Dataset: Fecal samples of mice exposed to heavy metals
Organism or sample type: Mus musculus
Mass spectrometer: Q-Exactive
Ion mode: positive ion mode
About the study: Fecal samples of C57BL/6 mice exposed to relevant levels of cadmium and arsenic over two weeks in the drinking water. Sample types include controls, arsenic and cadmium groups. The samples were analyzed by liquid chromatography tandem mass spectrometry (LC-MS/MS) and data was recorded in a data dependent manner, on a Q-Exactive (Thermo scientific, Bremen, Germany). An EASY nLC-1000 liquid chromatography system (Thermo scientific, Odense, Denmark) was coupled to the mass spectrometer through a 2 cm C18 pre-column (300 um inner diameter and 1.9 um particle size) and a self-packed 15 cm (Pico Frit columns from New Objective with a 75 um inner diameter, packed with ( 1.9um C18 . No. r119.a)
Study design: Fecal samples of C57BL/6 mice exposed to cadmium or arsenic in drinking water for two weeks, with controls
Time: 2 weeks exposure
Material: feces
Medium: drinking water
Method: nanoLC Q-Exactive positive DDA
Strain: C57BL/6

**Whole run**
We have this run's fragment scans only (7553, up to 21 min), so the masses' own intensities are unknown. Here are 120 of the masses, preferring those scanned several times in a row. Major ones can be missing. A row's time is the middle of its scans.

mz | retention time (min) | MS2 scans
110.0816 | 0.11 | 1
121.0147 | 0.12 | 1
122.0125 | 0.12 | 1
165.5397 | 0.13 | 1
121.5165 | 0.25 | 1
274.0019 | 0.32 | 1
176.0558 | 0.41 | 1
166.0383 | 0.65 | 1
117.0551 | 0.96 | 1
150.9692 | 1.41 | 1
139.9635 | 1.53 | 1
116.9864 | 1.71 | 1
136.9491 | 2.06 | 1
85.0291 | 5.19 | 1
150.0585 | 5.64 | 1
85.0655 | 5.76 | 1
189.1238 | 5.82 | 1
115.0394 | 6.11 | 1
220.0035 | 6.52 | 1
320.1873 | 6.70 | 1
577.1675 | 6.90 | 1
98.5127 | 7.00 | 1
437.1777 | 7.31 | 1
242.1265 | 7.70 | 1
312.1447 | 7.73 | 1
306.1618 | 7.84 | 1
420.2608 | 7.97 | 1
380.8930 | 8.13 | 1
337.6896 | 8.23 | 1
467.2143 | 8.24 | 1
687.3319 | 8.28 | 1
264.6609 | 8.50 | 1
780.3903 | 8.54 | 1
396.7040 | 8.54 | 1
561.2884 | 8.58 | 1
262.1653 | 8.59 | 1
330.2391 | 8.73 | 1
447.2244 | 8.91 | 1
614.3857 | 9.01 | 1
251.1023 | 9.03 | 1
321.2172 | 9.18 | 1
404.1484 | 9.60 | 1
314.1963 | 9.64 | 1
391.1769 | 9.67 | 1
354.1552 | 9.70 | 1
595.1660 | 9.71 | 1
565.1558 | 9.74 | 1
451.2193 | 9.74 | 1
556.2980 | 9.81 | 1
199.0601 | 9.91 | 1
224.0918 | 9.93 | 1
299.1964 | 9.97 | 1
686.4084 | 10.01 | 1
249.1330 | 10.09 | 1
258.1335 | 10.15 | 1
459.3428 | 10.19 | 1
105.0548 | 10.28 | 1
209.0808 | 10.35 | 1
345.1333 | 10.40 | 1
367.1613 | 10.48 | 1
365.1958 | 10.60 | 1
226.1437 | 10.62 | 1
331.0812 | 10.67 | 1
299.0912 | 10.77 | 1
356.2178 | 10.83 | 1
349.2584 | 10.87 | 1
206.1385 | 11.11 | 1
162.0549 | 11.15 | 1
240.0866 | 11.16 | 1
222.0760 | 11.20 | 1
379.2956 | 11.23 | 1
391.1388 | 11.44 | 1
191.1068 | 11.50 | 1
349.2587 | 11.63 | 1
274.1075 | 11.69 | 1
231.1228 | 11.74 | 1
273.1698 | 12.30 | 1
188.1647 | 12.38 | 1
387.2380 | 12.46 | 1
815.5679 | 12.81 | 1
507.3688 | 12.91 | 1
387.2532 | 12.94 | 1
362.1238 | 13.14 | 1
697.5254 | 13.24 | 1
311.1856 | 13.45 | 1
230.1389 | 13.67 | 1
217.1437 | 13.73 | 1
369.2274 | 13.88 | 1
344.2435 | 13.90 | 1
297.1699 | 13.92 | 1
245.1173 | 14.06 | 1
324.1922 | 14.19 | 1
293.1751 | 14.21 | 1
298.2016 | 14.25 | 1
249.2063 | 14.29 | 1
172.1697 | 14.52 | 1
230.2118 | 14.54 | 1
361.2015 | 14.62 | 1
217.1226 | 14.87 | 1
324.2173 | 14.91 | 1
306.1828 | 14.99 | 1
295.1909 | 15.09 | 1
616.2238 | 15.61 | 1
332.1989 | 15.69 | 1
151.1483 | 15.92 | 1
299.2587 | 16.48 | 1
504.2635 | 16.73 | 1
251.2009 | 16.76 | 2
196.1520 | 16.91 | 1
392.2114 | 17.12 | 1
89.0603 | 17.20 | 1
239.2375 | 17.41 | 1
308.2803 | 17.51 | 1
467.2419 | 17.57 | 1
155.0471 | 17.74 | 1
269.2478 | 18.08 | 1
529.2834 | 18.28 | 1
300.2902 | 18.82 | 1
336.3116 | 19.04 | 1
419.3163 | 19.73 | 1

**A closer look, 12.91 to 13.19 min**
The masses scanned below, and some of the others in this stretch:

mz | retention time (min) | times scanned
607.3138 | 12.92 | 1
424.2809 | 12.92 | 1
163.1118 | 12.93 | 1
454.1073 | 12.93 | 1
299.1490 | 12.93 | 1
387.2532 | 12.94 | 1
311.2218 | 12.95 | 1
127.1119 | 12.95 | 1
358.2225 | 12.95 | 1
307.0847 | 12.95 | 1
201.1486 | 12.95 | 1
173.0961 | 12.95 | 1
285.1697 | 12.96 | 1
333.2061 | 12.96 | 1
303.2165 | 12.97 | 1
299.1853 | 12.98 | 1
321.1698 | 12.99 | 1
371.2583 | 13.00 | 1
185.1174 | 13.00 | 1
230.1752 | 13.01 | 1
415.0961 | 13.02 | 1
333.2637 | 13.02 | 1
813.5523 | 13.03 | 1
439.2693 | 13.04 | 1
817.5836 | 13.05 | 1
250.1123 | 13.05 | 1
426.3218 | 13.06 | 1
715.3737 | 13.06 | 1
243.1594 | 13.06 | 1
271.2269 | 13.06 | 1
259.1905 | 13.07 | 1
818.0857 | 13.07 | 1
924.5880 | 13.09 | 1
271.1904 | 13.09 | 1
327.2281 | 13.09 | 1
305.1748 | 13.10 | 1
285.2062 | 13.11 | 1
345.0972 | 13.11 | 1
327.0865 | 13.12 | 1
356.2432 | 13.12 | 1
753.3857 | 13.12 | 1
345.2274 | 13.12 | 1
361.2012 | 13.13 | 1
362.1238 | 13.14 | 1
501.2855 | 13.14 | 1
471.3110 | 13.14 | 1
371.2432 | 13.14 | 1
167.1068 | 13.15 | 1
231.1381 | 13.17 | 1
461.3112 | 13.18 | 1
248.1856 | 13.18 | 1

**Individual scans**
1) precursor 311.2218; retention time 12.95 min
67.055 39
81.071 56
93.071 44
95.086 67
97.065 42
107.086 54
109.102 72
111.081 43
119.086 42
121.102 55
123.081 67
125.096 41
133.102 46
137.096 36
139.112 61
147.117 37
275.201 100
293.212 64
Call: The ion is C18H31O4+. (p = 1.00).
Annotated peaks:
  67.055 C5H7+
  81.071 C6H9+
  93.071 C7H9+
  95.086 C7H11+
  97.065 C6H9O+
  107.086 C8H11+
  109.102 C8H13+
  111.081 C7H11O+
  119.086 C9H11+
  121.102 C9H13+
  123.081 C8H11O+
  125.096 C8H13O+
  133.102 C10H13+
  137.096 C9H13O+
  139.112 C9H15O+
  147.117 C11H15+
  275.201 C18H27O2+ (loss of 2 H2O)
  293.212 C18H29O3+ (loss of H2O)

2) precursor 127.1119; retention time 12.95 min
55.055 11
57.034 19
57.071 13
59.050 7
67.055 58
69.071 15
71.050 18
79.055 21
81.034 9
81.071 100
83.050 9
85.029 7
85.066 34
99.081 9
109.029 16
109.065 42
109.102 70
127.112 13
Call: Ion C8H15O+, likely [M+H]+ of C8H14O; structure open. (p = 0.96).
Annotated peaks:
  55.055 C4H7+ (loss of C4H8O)
  57.034 C3H5O+ (loss of C5H10)
  57.071 C4H9+ (loss of C4H6O)
  59.050 C3H7O+ (loss of C5H8)
  67.055 C5H7+ (loss of C3H8O)
  69.071 C5H9+ (loss of C3H6O)
  71.050 C4H7O+ (loss of C4H8)
  79.055 C6H7+
  81.071 C6H9+ (loss of C2H6O)
  83.050 C5H7O+ (loss of C3H8)
  85.066 C5H9O+ (loss of C3H6)
  99.081 C6H11O+ (loss of C2H4)
  109.102 C8H13+ (loss of H2O)
  127.112 precursor

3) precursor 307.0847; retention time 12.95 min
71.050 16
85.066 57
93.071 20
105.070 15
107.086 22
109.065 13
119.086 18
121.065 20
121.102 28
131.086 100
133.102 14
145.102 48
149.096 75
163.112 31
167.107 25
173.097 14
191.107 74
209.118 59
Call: Tentative composition C12H19O7S+. (p = 0.55).
Annotated peaks:
  71.050 C4H7O+
  85.066 C5H9O+
  93.071 C7H9+
  105.070 C8H9+
  107.086 C8H11+
  109.065 C7H9O+
  119.086 C9H11+
  121.065 C8H9O+
  121.102 C9H13+
  131.086 C10H11+
  133.102 C10H13+
  145.102 C11H13+
  149.096 C10H13O+
  163.112 C11H15O+
  167.107 C10H15O2+
  209.118 C12H17O3+ (loss of H2O4S)
Chance of each structure for C12H18O7S [M+H]+:
  Sulfo jasmonate, O=C(O)CC1CCC(=O)C1CC=CCCOS(=O)(=O)O: 0.24
  CC(C=CCC1C(=O)CCC1CC(=O)O)OS(=O)(=O)O: 0.06
  something else: 0.70

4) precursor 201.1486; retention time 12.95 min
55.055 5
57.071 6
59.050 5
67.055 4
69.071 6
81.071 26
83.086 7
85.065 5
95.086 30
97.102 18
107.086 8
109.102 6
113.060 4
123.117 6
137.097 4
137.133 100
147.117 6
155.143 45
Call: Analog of FA 12:1;O; mass difference -14.0157, -CH2. Formula C11H20O3, [M+H]+. Reads as one CH2 fewer (demethylated form or lower homolog). Treat the relationship as a lead only.
Annotated peaks:
  55.055 C4H7+
  57.071 C4H9+
  59.050 C3H7O+
  67.055 C5H7+
  69.071 C5H9+
  81.071 C6H9+
  83.086 C6H11+
  85.065 C5H9O+
  95.086 C7H11+
  97.102 C7H13+
  107.086 C8H11+
  109.102 C8H13+ (loss of C3H8O3)
  113.060 C6H9O2+ (loss of C5H12O)
  123.117 C9H15+ (loss of C2H6O3)
  137.097 C9H13O+
  137.133 C10H17+ (loss of CH2O2 + H2O)
  147.117 C11H15+ (loss of 3 H2O)
  155.143 C10H19O+ (loss of CH2O2)

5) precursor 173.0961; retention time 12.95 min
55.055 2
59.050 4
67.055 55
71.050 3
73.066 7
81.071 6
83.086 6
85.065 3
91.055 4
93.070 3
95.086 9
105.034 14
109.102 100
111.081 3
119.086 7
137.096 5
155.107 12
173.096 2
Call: Tentative composition C12H13O+.

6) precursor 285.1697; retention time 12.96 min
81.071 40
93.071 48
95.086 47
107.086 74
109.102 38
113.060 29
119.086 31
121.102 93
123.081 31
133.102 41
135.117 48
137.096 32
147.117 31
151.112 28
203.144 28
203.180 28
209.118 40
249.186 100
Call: Tentative composition C15H25O5+. (p = 0.57).
Annotated peaks:
  81.071 C6H9+
  93.071 C7H9+
  95.086 C7H11+
  107.086 C8H11+
  109.102 C8H13+
  113.060 C6H9O2+
  119.086 C9H11+
  121.102 C9H13+
  123.081 C8H11O+
  133.102 C10H13+
  135.117 C10H15+
  137.096 C9H13O+
  147.117 C11H15+
  151.112 C10H15O+
  203.144 C14H19O+
  209.118 C12H17O3+ (loss of C3H8O2)

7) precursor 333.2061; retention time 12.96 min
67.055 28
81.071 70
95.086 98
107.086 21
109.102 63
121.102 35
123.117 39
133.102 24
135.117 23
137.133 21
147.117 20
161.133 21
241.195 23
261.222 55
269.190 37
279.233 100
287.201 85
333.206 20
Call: Tentative composition C18H30NaO4+. This ion alone may not settle the call. (p = 0.86).
Annotated peaks:
  67.055 C5H7+
  81.071 C6H9+
  95.086 C7H11+
  107.086 C8H11+
  109.102 C8H13+
  121.102 C9H13+
  123.117 C9H15+
  133.102 C10H13+
  135.117 C10H15+
  137.133 C10H17+
  147.117 C11H15+
  161.133 C12H17+
  241.195 C18H25+
  333.206 precursor

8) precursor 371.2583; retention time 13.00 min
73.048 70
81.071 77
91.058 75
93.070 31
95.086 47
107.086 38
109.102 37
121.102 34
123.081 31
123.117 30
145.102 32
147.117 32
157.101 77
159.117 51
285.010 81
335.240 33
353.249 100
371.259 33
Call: Ion C24H35O3+, likely [M+H-2H2O]+ of C24H38O5; structure open. (p = 0.74). Likely class: Steroids and steroid derivatives.
Annotated peaks:
  81.071 C6H9+
  93.070 C7H9+
  95.086 C7H11+
  107.086 C8H11+
  109.102 C8H13+
  121.102 C9H13+
  123.081 C8H11O+
  123.117 C9H15+
  145.102 C11H13+
  147.117 C11H15+
  157.101 C12H13+
  159.117 C12H15+
  353.249 C24H33O2+ (loss of H2O)
  371.259 precursor

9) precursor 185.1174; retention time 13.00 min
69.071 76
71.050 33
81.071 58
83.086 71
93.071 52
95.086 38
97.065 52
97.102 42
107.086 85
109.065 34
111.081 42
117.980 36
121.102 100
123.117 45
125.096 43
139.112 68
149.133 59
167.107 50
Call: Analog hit: FA 13:1;O2 | [M+H-H2O]+ | delta -42.0470 | -C3H6. That gives C10H17O3+. The formula is firmer than the structure.
Annotated peaks:
  69.071 C5H9+
  71.050 C4H7O+
  81.071 C6H9+
  83.086 C6H11+
  93.071 C7H9+ (loss of C3H8O3)
  95.086 C7H11+ (loss of C3H6O3)
  97.065 C6H9O+ (loss of C4H8O2)
  97.102 C7H13+ (loss of C3H4O3)
  107.086 C8H11+ (loss of C2H6O3)
  111.081 C7H11O+ (loss of C3H6O2)
  121.102 C9H13+ (loss of CH2O2 + H2O)
  123.117 C9H15+ (loss of CH2O3)
  125.096 C8H13O+ (loss of C2H4O2)
  139.112 C9H15O+ (loss of CH2O2)

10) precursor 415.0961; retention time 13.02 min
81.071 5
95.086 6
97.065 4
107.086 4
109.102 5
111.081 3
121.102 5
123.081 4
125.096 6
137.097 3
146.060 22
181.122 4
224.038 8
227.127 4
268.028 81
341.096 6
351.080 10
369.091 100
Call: Tentative composition C20H19N2O6S+. (p = 0.78).
Annotated peaks:
  81.071 C6H9+
  95.086 C7H11+
  107.086 C8H11+
  109.102 C8H13+
  121.102 C9H13+
  123.081 C8H11O+
  125.096 C8H13O+
  146.060 C9H8NO+
  268.028 C11H10NO5S+
  341.096 C18H17N2O3S+ (loss of C2H2O3)
  351.080 C19H15N2O3S+ (loss of CH2O2 + H2O)
  369.091 C19H17N2O4S+ (loss of CH2O2)

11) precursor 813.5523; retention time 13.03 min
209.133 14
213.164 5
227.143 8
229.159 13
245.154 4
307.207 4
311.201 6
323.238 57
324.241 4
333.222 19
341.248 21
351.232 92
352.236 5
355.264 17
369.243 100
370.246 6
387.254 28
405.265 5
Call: Tentative composition C48H77O10+. (p = 0.53).
Annotated peaks:
  209.133 C16H17+
  213.164 C16H21+
  227.143 C16H19O+
  229.159 C16H21O+
  245.154 C16H21O2+
  307.207 C22H27O+
  311.201 C21H27O2+
  323.238 C23H31O+
  333.222 C24H29O+
  341.248 C23H33O2+
  351.232 C24H31O2+
  355.264 C24H35O2+
  369.243 C24H33O3+
  387.254 C24H35O4+
  405.265 C24H37O5+

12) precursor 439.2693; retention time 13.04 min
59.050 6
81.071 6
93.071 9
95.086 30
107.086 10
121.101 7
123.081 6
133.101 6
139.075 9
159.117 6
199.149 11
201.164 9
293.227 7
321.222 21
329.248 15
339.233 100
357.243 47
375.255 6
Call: Ion C24H39O7+, likely [M+H]+ of C24H38O7; structure open. (p = 0.92).
Annotated peaks:
  59.050 C3H7O+
  81.071 C6H9+
  93.071 C7H9+
  95.086 C7H11+
  107.086 C8H11+
  121.101 C9H13+
  123.081 C8H11O+
  133.101 C10H13+
  139.075 C8H11O2+
  159.117 C12H15+
  199.149 C15H19+
  201.164 C15H21+
  293.227 C22H29+
  321.222 C23H29O+
  329.248 C22H33O2+
  339.233 C23H31O2+
  357.243 C23H33O3+
  375.255 C23H35O4+ (loss of CH2O2 + H2O)

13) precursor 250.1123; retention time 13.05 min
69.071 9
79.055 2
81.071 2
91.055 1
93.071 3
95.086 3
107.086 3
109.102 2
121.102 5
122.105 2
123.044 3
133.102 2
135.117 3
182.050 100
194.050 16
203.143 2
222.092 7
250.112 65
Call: Ion C11H16N5S+, likely [M+H]+ of C11H15N5S; structure open. (p = 0.95).
Annotated peaks:
  69.071 C5H9+
  182.050 C6H8N5S+ (loss of C5H8)
  194.050 C7H8N5S+ (loss of C4H8)
  250.112 precursor
Chance of each structure for C11H15N5S [M+H]+:
  N-(3-methylbut-2-enyl)-2-methylsulfanyl-7H-purin-6-amine, CSc1nc(NCC=C(C)C)c2[nH]cnc2n1: 0.60
  something else: 0.40

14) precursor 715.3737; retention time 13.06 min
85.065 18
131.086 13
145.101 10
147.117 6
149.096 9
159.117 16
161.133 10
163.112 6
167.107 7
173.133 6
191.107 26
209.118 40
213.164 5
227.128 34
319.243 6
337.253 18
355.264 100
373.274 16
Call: Ranked ion formulas (unconfirmed): C32H59O17+ 0.50. If right, neutral C32H58O17, [M+H]+. Assuming C32H59O17+: peaks explained: 373.274 C24H37O3+, 355.264 C24H35O2+, 337.253 C24H33O+, 319.243 C24H31+, 227.128 C12H19O4+, 213.164 C16H21+, 209.118 C12H17O3+, 191.107 C12H15O2+, 173.133 C13H17+, 167.107 C10H15O2+, 163.112 C11H15O+, 161.133 C12H17+, 159.117 C12H15+, 149.096 C10H13O+, 147.117 C11H15+, 145.101 C11H13+, 131.086 C10H11+, 85.065 C5H9O+.

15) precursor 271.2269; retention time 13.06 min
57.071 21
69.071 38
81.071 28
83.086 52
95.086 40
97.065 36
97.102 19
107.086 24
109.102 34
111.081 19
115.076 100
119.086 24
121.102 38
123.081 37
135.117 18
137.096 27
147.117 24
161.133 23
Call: Ion C16H31O3+, likely [M+H]+ of C16H30O3; structure open. (p = 0.81).
Annotated peaks:
  57.071 C4H9+
  69.071 C5H9+
  81.071 C6H9+
  83.086 C6H11+
  95.086 C7H11+
  97.065 C6H9O+
  97.102 C7H13+
  107.086 C8H11+
  109.102 C8H13+
  111.081 C7H11O+
  115.076 C6H11O2+
  119.086 C9H11+
  121.102 C9H13+
  123.081 C8H11O+
  135.117 C10H15+
  137.096 C9H13O+
  147.117 C11H15+

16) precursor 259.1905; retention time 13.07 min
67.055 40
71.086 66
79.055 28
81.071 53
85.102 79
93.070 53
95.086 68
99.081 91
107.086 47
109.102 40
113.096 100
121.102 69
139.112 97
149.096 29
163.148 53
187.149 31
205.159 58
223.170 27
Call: A weak lead: FA 14:1;O2, C14H26O4, [M+H]+. (p = 0.51).
Annotated peaks:
  67.055 C5H7+
  71.086 C5H11+
  79.055 C6H7+
  81.071 C6H9+
  85.102 C6H13+
  93.070 C7H9+
  95.086 C7H11+
  99.081 C6H11O+
  107.086 C8H11+
  109.102 C8H13+
  113.096 C7H13O+
  121.102 C9H13+
  139.112 C9H15O+
  163.148 C12H19+
  187.149 C14H19+
  205.159 C14H21O+ (loss of 3 H2O)
  223.170 C14H23O2+ (loss of 2 H2O)

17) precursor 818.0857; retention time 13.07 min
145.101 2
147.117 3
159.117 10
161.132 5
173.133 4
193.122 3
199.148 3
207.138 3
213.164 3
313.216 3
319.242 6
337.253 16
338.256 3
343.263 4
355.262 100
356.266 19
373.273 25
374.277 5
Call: By mass alone: 161.132 C12H17+, 159.117 C12H15+.

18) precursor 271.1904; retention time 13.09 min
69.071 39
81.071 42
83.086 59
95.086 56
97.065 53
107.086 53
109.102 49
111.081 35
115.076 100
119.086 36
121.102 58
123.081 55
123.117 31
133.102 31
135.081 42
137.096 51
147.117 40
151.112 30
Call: Ion C15H27O4+, likely [M+H]+ of C15H26O4; structure open. (p = 0.73).
Annotated peaks:
  69.071 C5H9+
  81.071 C6H9+
  83.086 C6H11+
  95.086 C7H11+
  97.065 C6H9O+
  107.086 C8H11+
  109.102 C8H13+
  111.081 C7H11O+
  115.076 C6H11O2+
  119.086 C9H11+
  121.102 C9H13+
  123.081 C8H11O+
  123.117 C9H15+
  133.102 C10H13+
  135.081 C9H11O+
  137.096 C9H13O+
  147.117 C11H15+
  151.112 C10H15O+

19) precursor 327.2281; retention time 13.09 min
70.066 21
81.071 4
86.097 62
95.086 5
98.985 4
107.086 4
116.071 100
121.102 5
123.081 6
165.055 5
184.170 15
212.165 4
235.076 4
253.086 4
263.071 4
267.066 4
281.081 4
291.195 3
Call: Ion C17H31N2O4+, likely [M+H]+ of C17H30N2O4; structure open. (p = 0.98). Likely class: Carboxylic acids and derivatives.
Annotated peaks:
  70.066 C4H8N+
  86.097 C5H12N+
  95.086 C7H11+
  107.086 C8H11+
  116.071 C5H10NO2+
  121.102 C9H13+
  123.081 C8H11O+
  165.055 C9H9O3+
  184.170 C11H22NO+

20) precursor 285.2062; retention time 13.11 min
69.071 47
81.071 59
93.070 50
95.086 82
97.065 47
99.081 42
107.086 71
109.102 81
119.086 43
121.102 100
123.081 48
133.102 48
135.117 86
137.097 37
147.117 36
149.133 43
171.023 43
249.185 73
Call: The ion is C16H29O4+. (p = 1.00).
Annotated peaks:
  69.071 C5H9+
  81.071 C6H9+
  93.070 C7H9+
  95.086 C7H11+
  97.065 C6H9O+
  99.081 C6H11O+
  107.086 C8H11+
  109.102 C8H13+
  119.086 C9H11+
  121.102 C9H13+
  123.081 C8H11O+
  133.102 C10H13+
  135.117 C10H15+
  137.097 C9H13O+
  147.117 C11H15+
  149.133 C11H17+
  249.185 C16H25O2+ (loss of 2 H2O)

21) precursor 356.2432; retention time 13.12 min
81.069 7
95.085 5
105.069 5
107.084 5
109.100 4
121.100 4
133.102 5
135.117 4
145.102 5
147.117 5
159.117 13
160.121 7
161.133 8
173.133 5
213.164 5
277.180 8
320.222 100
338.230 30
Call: The ion is C19H34NO5+. (p = 0.93).
Annotated peaks:
  133.102 C10H13+
  135.117 C10H15+
  145.102 C11H13+
  147.117 C11H15+
  159.117 C12H15+
  161.133 C12H17+
  173.133 C13H17+
  213.164 C16H21+
  277.180 C17H25O3+
  320.222 C19H30NO3+ (loss of 2 H2O)

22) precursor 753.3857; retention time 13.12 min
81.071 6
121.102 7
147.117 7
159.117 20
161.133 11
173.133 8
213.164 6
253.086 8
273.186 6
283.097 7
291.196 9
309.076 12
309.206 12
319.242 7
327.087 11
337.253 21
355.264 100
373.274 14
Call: Ranked ion formulas (unconfirmed): C42H57O12+ 0.71. If right, neutral C42H56O12, [M+H]+. Assuming C42H57O12+: assigned product ions: 373.274 C24H37O3+, 355.264 C24H35O2+, 337.253 C24H33O+, 327.087 C18H15O6+, 319.242 C24H31+, 309.206 C18H29O4+, 309.076 C18H13O5+, 291.196 C18H27O3+, 283.097 C17H15O4+, 273.186 C18H25O2+, 253.086 C16H13O3+, 213.164 C16H21+, 173.133 C13H17+, 161.133 C12H17+, 159.117 C12H15+, 147.117 C11H15+, 121.102 C9H13+, 81.071 C6H9+.

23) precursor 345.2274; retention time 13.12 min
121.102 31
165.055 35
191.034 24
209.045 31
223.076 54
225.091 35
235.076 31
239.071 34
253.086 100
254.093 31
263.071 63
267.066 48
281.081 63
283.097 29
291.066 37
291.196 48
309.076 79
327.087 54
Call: Ion C18H33O6+, likely [M+H]+ of C18H32O6; structure open. Much of the strong signal is not assigned to this ion.

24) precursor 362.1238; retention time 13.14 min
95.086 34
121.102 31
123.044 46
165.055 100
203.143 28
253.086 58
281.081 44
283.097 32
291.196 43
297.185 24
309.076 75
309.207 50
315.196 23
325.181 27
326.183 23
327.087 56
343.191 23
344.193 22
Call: The ion is C18H20NO7+. (p = 0.91).
Annotated peaks:
  95.086 C7H11+
  121.102 C9H13+
  123.044 C7H7O2+
  165.055 C9H9O3+
  253.086 C16H13O3+
  281.081 C17H13O4+
  283.097 C17H15O4+ (loss of CH5NO3)
  309.076 C18H13O5+ (loss of 2 H2O + NH3)
  327.087 C18H15O6+ (loss of H2O + NH3)

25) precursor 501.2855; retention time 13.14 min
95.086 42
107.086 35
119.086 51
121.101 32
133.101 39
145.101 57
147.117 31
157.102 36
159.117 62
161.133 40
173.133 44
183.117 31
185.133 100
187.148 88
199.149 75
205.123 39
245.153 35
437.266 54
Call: Ion C29H41O7+, likely [M+H]+ of C29H40O7; structure open. (p = 0.82).
Annotated peaks:
  95.086 C7H11+
  107.086 C8H11+
  119.086 C9H11+
  121.101 C9H13+
  133.101 C10H13+
  145.101 C11H13+
  147.117 C11H15+
  157.102 C12H13+
  159.117 C12H15+
  161.133 C12H17+
  173.133 C13H17+
  183.117 C14H15+
  185.133 C14H17+
  187.148 C14H19+
  199.149 C15H19+
  205.123 C13H17O2+
  245.153 C16H21O2+

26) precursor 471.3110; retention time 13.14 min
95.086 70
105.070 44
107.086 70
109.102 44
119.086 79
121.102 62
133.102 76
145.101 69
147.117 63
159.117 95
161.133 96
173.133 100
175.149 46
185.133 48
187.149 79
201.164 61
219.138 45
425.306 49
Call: Neutral losses: CH2O2 to 425.306. By mass alone: 173.133 C13H17+, 161.133 C12H17+, 159.117 C12H15+, 147.117 C11H15+, 145.101 C11H13+, 133.102 C10H13+, 121.102 C9H13+, 119.086 C9H11+, 109.102 C8H13+, 107.086 C8H11+, 105.070 C8H9+, 95.086 C7H11+.

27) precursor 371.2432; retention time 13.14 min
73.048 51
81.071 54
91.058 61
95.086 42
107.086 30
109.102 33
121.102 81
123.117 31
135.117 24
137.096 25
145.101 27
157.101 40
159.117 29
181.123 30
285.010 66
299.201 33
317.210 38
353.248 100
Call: Tentative composition C20H35O6+. (p = 0.59).
Annotated peaks:
  81.071 C6H9+
  95.086 C7H11+
  107.086 C8H11+
  109.102 C8H13+
  121.102 C9H13+
  123.117 C9H15+
  135.117 C10H15+
  137.096 C9H13O+
  145.101 C11H13+
  157.101 C12H13+
  159.117 C12H15+
  181.123 C11H17O2+
  299.201 C20H27O2+

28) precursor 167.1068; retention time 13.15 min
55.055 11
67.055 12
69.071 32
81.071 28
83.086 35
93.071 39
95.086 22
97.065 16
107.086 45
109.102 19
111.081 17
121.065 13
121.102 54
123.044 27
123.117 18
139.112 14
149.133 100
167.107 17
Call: The ion is C10H15O2+. (p = 0.99).
Annotated peaks:
  55.055 C4H7+
  67.055 C5H7+
  69.071 C5H9+ (loss of C5H6O2)
  81.071 C6H9+ (loss of C4H6O2)
  83.086 C6H11+ (loss of C4H4O2)
  93.071 C7H9+ (loss of C3H6O2)
  95.086 C7H11+ (loss of C3H4O2)
  97.065 C6H9O+ (loss of C4H6O)
  107.086 C8H11+ (loss of C2H4O2)
  109.102 C8H13+ (loss of C2H2O2)
  111.081 C7H11O+ (loss of C3H4O)
  121.065 C8H9O+ (loss of C2H6O)
  121.102 C9H13+ (loss of CH2O2)
  123.044 C7H7O2+ (loss of C3H8)
  123.117 C9H15+ (loss of CO2)
  139.112 C9H15O+ (loss of CO)
  167.107 precursor

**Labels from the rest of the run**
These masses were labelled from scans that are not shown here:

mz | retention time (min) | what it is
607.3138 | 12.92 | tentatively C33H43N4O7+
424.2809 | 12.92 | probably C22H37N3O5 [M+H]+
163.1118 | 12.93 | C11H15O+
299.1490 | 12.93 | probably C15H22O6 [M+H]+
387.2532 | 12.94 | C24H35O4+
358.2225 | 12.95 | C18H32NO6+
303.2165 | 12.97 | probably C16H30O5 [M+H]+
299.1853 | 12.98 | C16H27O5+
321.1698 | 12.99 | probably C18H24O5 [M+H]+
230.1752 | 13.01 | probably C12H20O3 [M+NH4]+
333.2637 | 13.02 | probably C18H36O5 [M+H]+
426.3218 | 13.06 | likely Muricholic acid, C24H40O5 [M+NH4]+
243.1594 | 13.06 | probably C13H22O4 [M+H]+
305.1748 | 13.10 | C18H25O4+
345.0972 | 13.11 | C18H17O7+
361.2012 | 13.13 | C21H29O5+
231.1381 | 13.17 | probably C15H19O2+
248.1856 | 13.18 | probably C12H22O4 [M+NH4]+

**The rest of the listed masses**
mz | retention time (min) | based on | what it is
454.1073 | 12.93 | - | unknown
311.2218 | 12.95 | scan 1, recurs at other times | C18H31O4+ (perhaps background, or a peak's tail)
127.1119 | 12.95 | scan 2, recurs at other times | probably C8H14O [M+H]+ (perhaps background, or a peak's tail)
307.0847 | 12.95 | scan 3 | tentatively C12H19O7S+
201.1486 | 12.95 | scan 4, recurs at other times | probably C11H20O3 [M+H]+ (perhaps background, or a peak's tail)
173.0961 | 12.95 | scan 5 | tentatively C12H13O+
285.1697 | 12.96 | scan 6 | tentatively C15H25O5+
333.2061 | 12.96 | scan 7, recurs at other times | tentatively C18H30NaO4+ (perhaps background, or a peak's tail)
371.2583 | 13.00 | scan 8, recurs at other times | probably C24H38O5 [M+H-2H2O]+ (perhaps background, or a peak's tail)
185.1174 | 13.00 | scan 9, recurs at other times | C10H17O3+ (perhaps background, or a peak's tail)
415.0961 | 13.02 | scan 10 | tentatively C20H19N2O6S+
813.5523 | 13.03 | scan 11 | tentatively C48H77O10+
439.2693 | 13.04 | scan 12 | probably C24H38O7 [M+H]+
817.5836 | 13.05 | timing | probably [2M+H]+ of the molecule that gives 426.3218 (likely Muricholic acid)
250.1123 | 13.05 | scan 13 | probably C11H15N5S [M+H]+
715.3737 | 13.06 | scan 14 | unknown
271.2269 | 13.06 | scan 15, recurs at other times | probably C16H30O3 [M+H]+ (perhaps background, or a peak's tail)
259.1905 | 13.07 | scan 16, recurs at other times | tentatively FA 14:1;O2, C14H26O4 [M+H]+ (perhaps background, or a peak's tail)
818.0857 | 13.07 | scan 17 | unknown
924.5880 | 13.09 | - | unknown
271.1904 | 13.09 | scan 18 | probably C15H26O4 [M+H]+
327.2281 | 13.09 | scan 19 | probably C17H30N2O4 [M+H]+
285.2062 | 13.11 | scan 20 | C16H29O4+
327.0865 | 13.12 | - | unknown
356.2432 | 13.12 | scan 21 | C19H34NO5+
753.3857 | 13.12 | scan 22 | unknown
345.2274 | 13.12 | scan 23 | probably C18H32O6 [M+H]+ (the spectrum may be mixed)
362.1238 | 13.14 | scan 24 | C18H20NO7+
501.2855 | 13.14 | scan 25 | probably C29H40O7 [M+H]+
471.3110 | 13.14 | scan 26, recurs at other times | unknown (perhaps background, or a peak's tail)
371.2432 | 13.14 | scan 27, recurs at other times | tentatively C20H35O6+ (perhaps background, or a peak's tail)
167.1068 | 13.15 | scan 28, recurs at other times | C10H15O2+ (perhaps background, or a peak's tail)
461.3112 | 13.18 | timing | probably [2M+H]+ of the molecule that gives 248.1856 (C12H22O4)

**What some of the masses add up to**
- At 13.06 min, 2 masses probably come from one molecule, likely Muricholic acid (C24H40O5): 426.3218 [M+NH4]+ and 817.5836 [2M+H]+.
- At 13.18 min, 2 masses probably come from one molecule, C12H22O4: 248.1856 [M+NH4]+ and 461.3112 [2M+H]+.